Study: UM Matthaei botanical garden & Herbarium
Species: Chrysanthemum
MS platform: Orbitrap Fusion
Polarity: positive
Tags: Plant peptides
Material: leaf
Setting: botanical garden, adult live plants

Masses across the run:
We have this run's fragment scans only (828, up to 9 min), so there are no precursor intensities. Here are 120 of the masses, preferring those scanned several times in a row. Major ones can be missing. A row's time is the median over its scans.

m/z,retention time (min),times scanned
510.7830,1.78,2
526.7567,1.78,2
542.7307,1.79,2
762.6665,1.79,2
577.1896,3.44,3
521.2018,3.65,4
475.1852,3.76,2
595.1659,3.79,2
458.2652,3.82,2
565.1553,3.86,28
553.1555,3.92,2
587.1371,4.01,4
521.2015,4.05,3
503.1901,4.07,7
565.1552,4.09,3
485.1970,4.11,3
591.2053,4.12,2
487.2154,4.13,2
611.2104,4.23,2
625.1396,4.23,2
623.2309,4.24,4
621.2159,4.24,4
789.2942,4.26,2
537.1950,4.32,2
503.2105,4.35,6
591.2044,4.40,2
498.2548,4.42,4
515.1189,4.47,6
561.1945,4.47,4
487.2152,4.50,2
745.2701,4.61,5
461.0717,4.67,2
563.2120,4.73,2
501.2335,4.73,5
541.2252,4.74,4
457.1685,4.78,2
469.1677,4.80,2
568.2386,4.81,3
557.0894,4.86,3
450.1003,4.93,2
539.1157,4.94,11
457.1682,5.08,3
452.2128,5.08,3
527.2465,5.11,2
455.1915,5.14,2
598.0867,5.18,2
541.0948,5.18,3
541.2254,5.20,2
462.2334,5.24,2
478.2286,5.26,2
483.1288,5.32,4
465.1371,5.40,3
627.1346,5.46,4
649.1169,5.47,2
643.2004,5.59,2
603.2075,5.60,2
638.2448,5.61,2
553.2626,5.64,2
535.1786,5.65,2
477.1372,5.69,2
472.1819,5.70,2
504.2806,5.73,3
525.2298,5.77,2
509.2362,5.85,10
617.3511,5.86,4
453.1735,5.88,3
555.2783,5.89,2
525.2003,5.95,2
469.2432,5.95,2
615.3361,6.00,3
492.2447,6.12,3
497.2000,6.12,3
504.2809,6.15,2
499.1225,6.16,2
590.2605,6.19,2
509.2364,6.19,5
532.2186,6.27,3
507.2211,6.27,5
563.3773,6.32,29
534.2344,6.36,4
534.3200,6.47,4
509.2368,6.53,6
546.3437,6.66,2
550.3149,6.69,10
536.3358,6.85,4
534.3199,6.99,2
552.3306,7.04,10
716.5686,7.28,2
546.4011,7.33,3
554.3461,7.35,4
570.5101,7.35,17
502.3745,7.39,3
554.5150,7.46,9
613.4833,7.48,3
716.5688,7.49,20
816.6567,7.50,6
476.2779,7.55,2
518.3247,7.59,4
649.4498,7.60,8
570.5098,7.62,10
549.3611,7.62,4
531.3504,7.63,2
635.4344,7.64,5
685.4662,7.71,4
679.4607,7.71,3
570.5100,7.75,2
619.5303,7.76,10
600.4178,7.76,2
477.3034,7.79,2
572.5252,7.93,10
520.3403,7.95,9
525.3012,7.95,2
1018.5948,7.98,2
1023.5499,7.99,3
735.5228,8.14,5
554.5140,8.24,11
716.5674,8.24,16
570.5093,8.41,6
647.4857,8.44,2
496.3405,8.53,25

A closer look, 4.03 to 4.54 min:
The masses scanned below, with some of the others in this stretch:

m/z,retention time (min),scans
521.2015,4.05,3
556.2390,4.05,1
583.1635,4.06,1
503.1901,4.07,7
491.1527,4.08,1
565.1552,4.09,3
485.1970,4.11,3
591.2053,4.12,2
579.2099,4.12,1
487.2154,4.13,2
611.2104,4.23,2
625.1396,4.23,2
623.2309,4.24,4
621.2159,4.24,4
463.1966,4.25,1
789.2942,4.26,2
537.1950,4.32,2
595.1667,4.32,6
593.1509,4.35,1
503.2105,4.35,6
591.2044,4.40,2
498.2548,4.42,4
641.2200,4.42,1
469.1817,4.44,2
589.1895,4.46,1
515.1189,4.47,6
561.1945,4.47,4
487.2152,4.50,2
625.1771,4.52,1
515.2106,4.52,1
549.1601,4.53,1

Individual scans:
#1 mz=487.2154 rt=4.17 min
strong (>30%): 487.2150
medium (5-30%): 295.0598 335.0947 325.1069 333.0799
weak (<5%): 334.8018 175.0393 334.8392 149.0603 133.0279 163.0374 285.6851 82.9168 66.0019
Tentative composition C21H36NaO11+.

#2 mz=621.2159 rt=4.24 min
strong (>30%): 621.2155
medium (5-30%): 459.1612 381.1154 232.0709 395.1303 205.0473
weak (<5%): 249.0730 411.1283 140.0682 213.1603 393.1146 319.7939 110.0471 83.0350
The ion is C28H38NaO14+. This scan alone may not settle the call.
Annotated peaks:
- m/z 205.0473 C9H10NaO4+
- m/z 232.0709 C11H13NaO4+•
- m/z 381.1154 C16H22NaO9+
- m/z 621.2155 C28H38NaO14+ precursor

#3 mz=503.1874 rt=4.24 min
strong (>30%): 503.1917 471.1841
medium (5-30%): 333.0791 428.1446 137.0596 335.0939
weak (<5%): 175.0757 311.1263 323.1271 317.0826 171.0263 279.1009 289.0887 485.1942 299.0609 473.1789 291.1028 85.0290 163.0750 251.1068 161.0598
Tentative composition C24H32NaO10+. This scan alone may not settle the call.

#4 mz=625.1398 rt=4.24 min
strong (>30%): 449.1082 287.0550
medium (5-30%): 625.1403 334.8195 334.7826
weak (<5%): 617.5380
Tentative composition C27H29O17+.
Annotated peaks:
- m/z 287.0550 C15H11O6+
- m/z 449.1082 C21H21O11+
- m/z 625.1403 C27H29O17+ precursor
Candidates, with the chance of each:
- O=C(O)C1OC(OCC2OC(Oc3cc(O)c4c(=O)cc(-c5ccc(O)c(O)c5)oc4c3)C(O)C(O)C2O)C(O)C(O)C1O as [M+H]+ (0.34)
- O=C(O)C1OC(Oc2cc(O)c3cc(OC4OC(CO)C(O)C(O)C4O)c(-c4ccc(O)c(O)c4)[o+]c3c2)C(O)C(O)C1O as [M]+ (0.04)
- not listed (0.62)

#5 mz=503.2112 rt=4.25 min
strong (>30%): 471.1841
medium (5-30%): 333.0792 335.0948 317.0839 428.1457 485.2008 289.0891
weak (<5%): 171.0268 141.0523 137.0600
Likely formula C21H36O12 ([M+Na]+, ion C21H36NaO12+). This scan alone may not settle the call.
Annotated peaks:
- m/z 171.0268 C5H8NaO5+
- m/z 333.0792 C11H18NaO10+
- m/z 335.0948 C11H20NaO10+
- m/z 471.1841 C20H32NaO11+
- m/z 485.2008 C21H34NaO11+

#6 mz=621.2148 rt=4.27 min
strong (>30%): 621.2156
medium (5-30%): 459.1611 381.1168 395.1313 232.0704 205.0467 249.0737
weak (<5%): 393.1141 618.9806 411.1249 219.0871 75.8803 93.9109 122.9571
The ion is C28H38NaO14+. This scan alone may not settle the call.
Annotated peaks:
- m/z 219.0871 C9H15O6+
- m/z 232.0704 C11H13NaO4+•
- m/z 249.0737 C11H14NaO5+
- m/z 381.1168 C16H22NaO9+
- m/z 395.1313 C17H24NaO9+
- m/z 621.2156 C28H38NaO14+ precursor

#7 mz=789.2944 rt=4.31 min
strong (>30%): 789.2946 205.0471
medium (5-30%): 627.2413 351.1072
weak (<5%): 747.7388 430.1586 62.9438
Tentative composition C37H50NaO17+.
Annotated peaks:
- m/z 205.0471 C9H10NaO4+
- m/z 430.1586 C30H22O3+•
- m/z 627.2413 C31H40NaO12+
- m/z 789.2946 C37H50NaO17+ precursor

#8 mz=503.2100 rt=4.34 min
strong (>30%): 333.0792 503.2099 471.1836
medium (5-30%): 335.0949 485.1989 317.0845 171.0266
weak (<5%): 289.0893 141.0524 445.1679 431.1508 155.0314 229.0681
Likely formula C21H36O12 ([M+Na]+, ion C21H36NaO12+).
Annotated peaks:
- m/z 141.0524 C5H10NaO3+
- m/z 171.0266 C5H8NaO5+
- m/z 289.0893 C10H18NaO8+
- m/z 317.0845 C11H18NaO9+
- m/z 333.0792 C11H18NaO10+
- m/z 335.0949 C11H20NaO10+
- m/z 471.1836 C20H32NaO11+
- m/z 485.1989 C21H34NaO11+
- m/z 503.2099 C21H36NaO12+ precursor

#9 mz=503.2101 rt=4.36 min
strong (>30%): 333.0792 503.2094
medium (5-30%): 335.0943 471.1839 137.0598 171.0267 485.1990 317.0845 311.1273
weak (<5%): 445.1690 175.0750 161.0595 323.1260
Likely formula C21H36O12 ([M+Na]+, ion C21H36NaO12+).
Annotated peaks:
- m/z 137.0598 C8H9O2+
- m/z 171.0267 C5H8NaO5+
- m/z 317.0845 C11H18NaO9+
- m/z 333.0792 C11H18NaO10+
- m/z 445.1690 C18H30NaO11+
- m/z 471.1839 C20H32NaO11+
- m/z 485.1990 C21H34NaO11+
- m/z 503.2094 C21H36NaO12+ precursor

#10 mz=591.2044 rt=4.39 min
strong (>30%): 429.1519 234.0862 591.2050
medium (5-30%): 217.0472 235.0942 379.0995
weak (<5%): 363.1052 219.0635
Likely formula C27H36O13 ([M+Na]+, ion C27H36NaO13+).
Annotated peaks:
- m/z 217.0472 C10H10NaO4+
- m/z 234.0862 C11H15NaO4+•
- m/z 235.0942 C11H16NaO4+
- m/z 379.0995 C16H20NaO9+
- m/z 429.1519 C21H26NaO8+
- m/z 591.2050 C27H36NaO13+ precursor
Candidates for C27H36O13 [M+Na]+, with the chance of each:
- COc1cc(C(=O)C(CO)Oc2c(OC)cc(CCCO)cc2OC)ccc1OC1OC(CO)C(O)C(O)C1O (in silico) (0.19)
- not listed (0.81)

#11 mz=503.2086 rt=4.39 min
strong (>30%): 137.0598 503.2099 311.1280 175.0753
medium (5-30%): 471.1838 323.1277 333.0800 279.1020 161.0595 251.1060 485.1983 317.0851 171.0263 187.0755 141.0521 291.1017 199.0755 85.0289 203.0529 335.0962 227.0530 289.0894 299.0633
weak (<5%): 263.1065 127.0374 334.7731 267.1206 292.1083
Likely formula C21H36O12 ([M+Na]+, ion C21H36NaO12+). This scan alone may not settle the call.
Annotated peaks:
- m/z 85.0289 C4H5O2+
- m/z 127.0374 C4H8NaO3+
- m/z 137.0598 C8H9O2+
- m/z 141.0521 C5H10NaO3+
- m/z 161.0595 C10H9O2+
- m/z 171.0263 C5H8NaO5+
- m/z 175.0753 C11H11O2+
- m/z 187.0755 C12H11O2+
- m/z 199.0755 C13H11O2+
- m/z 203.0529 C6H12NaO6+
- m/z 227.0530 C8H12NaO6+
- m/z 289.0894 C10H18NaO8+
- m/z 299.0633 C9H15O11+
- m/z 317.0851 C11H18NaO9+
- m/z 333.0800 C11H18NaO10+
- m/z 335.0962 C11H20NaO10+
- m/z 471.1838 C20H32NaO11+
- m/z 503.2099 C21H36NaO12+ precursor

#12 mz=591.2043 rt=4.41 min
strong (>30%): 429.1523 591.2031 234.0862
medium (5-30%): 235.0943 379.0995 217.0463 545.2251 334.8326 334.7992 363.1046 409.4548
Formula candidates: C24H35N2O15+ 0.30. Mass differences fit C6H10O5 to 429.1523.

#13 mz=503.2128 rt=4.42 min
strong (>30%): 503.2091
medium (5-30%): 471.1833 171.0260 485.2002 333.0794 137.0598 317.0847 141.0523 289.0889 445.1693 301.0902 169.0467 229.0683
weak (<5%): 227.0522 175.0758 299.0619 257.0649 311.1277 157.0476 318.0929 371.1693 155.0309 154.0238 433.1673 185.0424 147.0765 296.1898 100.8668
Likely formula C21H36O12 ([M+Na]+, ion C21H36NaO12+).
Annotated peaks:
- m/z 137.0598 C8H9O2+
- m/z 141.0523 C5H10NaO3+
- m/z 157.0476 C5H10NaO4+
- m/z 175.0758 C11H11O2+
- m/z 185.0424 C6H10NaO5+
- m/z 229.0683 C8H14NaO6+
- m/z 257.0649 C9H14NaO7+
- m/z 299.0619 C9H15O11+
- m/z 301.0902 C11H18NaO8+
- m/z 317.0847 C11H18NaO9+
- m/z 333.0794 C11H18NaO10+
- m/z 371.1693 C16H28NaO8+
- m/z 445.1693 C18H30NaO11+
- m/z 471.1833 C20H32NaO11+
- m/z 485.2002 C21H34NaO11+
- m/z 503.2091 C21H36NaO12+ precursor

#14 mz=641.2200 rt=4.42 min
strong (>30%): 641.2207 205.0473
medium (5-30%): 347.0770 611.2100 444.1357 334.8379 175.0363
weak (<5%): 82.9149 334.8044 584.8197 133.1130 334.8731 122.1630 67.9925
Tentative composition C31H38NaO13+. This scan alone may not settle the call.
Annotated peaks:
- m/z 175.0363 C8H8NaO3+
- m/z 205.0473 C9H10NaO4+
- m/z 611.2100 C30H36NaO12+
- m/z 641.2207 C31H38NaO13+ precursor

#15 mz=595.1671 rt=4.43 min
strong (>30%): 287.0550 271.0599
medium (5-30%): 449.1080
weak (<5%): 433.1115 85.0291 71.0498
The ion is C27H31O15+. Likely class: Flavonoids.
Annotated peaks:
- m/z 85.0291 C4H5O2+
- m/z 271.0599 C15H11O5+
- m/z 287.0550 C15H11O6+
- m/z 449.1080 C21H21O11+

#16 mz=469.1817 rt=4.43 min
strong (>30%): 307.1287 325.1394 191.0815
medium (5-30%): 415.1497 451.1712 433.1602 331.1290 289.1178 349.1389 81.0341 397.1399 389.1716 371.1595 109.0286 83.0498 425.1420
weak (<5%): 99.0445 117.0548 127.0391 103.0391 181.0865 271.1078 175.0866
Tentative composition C21H29N2O10+.
Annotated peaks:
- m/z 81.0341 C5H5O+
- m/z 83.0498 C5H7O+
- m/z 99.0445 C5H7O2+
- m/z 109.0286 C6H5O2+
- m/z 191.0815 C10H11N2O2+
- m/z 289.1178 C12H19NO7+•
- m/z 307.1287 C15H19N2O5+
- m/z 325.1394 C15H21N2O6+
- m/z 331.1290 C17H19N2O5+
- m/z 349.1389 C14H23NO9+•
- m/z 389.1716 C20H25N2O6+
- m/z 397.1399 C21H21N2O6+
- m/z 433.1602 C21H25N2O8+
- m/z 451.1712 C21H27N2O9+

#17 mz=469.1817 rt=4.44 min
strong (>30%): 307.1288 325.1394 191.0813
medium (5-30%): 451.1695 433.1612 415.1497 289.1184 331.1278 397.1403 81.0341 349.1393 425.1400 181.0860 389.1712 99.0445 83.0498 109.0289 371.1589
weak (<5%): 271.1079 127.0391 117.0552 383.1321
Tentative composition C21H29N2O10+.
Annotated peaks:
- m/z 81.0341 C5H5O+
- m/z 83.0498 C5H7O+
- m/z 99.0445 C5H7O2+
- m/z 109.0289 C6H5O2+
- m/z 181.0860 C10H13O3+
- m/z 191.0813 C10H11N2O2+
- m/z 271.1079 C15H15N2O3+
- m/z 289.1184 C15H17N2O4+
- m/z 307.1288 C15H19N2O5+
- m/z 325.1394 C15H21N2O6+
- m/z 331.1278 C14H21NO8+•
- m/z 349.1393 C17H21N2O6+
- m/z 389.1712 C20H25N2O6+
- m/z 397.1403 C21H21N2O6+
- m/z 433.1612 C21H25N2O8+

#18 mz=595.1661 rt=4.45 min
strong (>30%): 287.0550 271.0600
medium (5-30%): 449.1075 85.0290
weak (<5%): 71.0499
The ion is C27H31O15+.
Annotated peaks:
- m/z 85.0290 C4H5O2+
- m/z 271.0600 C15H11O5+
- m/z 287.0550 C15H11O6+
- m/z 449.1075 C21H21O11+

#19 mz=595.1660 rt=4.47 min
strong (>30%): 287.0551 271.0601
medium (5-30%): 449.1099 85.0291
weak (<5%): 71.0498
The ion is C27H31O15+.
Annotated peaks:
- m/z 85.0291 C4H5O2+
- m/z 271.0601 C15H11O5+
- m/z 287.0551 C15H11O6+
- m/z 449.1099 C21H21O11+

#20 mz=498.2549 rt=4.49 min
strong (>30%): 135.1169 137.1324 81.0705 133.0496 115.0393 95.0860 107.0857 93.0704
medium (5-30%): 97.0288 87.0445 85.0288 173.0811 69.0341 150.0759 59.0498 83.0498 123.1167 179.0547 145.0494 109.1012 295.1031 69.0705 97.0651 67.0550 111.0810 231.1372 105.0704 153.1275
This mass peaks at the same time as that of scan 5, and together they fit one molecule, C21H36O12, as [M+Na]+ there and [M+NH4]+ here. So this ion is probably C21H40NO12+.
Annotated peaks:
- m/z 59.0498 C3H7O+
- m/z 67.0550 C5H7+
- m/z 69.0341 C4H5O+
- m/z 69.0705 C5H9+
- m/z 81.0705 C6H9+
- m/z 83.0498 C5H7O+
- m/z 85.0288 C4H5O2+
- m/z 87.0445 C4H7O2+
- m/z 93.0704 C7H9+
- m/z 95.0860 C7H11+
- m/z 97.0288 C5H5O2+
- m/z 97.0651 C6H9O+
- m/z 105.0704 C8H9+
- m/z 107.0857 C8H11+
- m/z 109.1012 C8H13+
- m/z 111.0810 C7H11O+
- m/z 115.0393 C5H7O3+
- m/z 123.1167 C9H15+
- m/z 133.0496 C5H9O4+
- m/z 135.1169 C10H15+
- m/z 137.1324 C10H17+
- m/z 145.0494 C6H9O4+
- m/z 150.0759 C5H12NO4+
- m/z 153.1275 C10H17O+
- m/z 173.0811 C8H13O4+
- m/z 295.1031 C11H19O9+

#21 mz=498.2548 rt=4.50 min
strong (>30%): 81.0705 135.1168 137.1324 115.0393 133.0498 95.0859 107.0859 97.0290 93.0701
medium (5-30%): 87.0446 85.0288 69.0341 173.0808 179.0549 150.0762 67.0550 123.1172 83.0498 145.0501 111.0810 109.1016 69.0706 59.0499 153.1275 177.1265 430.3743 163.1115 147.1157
This mass peaks at the same time as that of scan 5, and the two masses fit one molecule, C21H36O12, as [M+Na]+ there and [M+NH4]+ here. The ion is then C21H40NO12+.
Annotated peaks:
- m/z 59.0499 C3H7O+
- m/z 67.0550 C5H7+
- m/z 69.0341 C4H5O+
- m/z 69.0706 C5H9+
- m/z 81.0705 C6H9+
- m/z 83.0498 C5H7O+
- m/z 85.0288 C4H5O2+
- m/z 87.0446 C4H7O2+
- m/z 93.0701 C7H9+
- m/z 95.0859 C7H11+
- m/z 97.0290 C5H5O2+
- m/z 107.0859 C8H11+
- m/z 109.1016 C8H13+
- m/z 111.0810 C7H11O+
- m/z 115.0393 C5H7O3+
- m/z 123.1172 C9H15+
- m/z 133.0498 C5H9O4+
- m/z 135.1168 C10H15+
- m/z 137.1324 C10H17+
- m/z 145.0501 C6H9O4+
- m/z 150.0762 C5H12NO4+
- m/z 153.1275 C10H17O+
- m/z 163.1115 C11H15O+
- m/z 173.0808 C8H13O4+
- m/z 179.0549 C6H11O6+

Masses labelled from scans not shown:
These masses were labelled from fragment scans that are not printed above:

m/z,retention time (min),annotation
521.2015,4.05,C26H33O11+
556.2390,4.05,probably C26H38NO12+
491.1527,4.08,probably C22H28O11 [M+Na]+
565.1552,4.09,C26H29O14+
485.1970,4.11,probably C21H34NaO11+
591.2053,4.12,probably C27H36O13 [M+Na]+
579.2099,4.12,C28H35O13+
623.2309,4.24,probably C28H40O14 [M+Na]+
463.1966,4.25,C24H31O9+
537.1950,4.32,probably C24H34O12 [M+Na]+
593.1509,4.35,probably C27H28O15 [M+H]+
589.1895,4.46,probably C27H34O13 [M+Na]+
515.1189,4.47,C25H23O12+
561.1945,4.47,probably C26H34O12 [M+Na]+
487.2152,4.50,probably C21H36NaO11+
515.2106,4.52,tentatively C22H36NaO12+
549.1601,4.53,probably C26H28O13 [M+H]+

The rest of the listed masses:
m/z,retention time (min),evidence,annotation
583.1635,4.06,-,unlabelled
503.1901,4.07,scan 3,tentatively C24H32NaO10+
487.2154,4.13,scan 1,tentatively C21H36NaO11+
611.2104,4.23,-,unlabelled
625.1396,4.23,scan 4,tentatively C27H29O17+
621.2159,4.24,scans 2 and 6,probably C28H38NaO14+
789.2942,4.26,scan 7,tentatively C37H50NaO17+
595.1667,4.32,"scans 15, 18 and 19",C27H31O15+
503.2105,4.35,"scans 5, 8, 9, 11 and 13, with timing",probably [M+Na]+ of the molecule that gives 498.2548 (C21H36O12)
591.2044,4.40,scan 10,probably C27H36O13 [M+Na]+
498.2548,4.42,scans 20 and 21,probably C21H36O12 [M+NH4]+
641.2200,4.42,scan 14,tentatively C31H38NaO13+
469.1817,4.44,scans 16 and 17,tentatively C21H29N2O10+
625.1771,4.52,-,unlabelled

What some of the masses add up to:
- At 4.42 min, 2 masses probably come from one molecule, C21H36O12: 498.2548 [M+NH4]+ and 503.2105 [M+Na]+.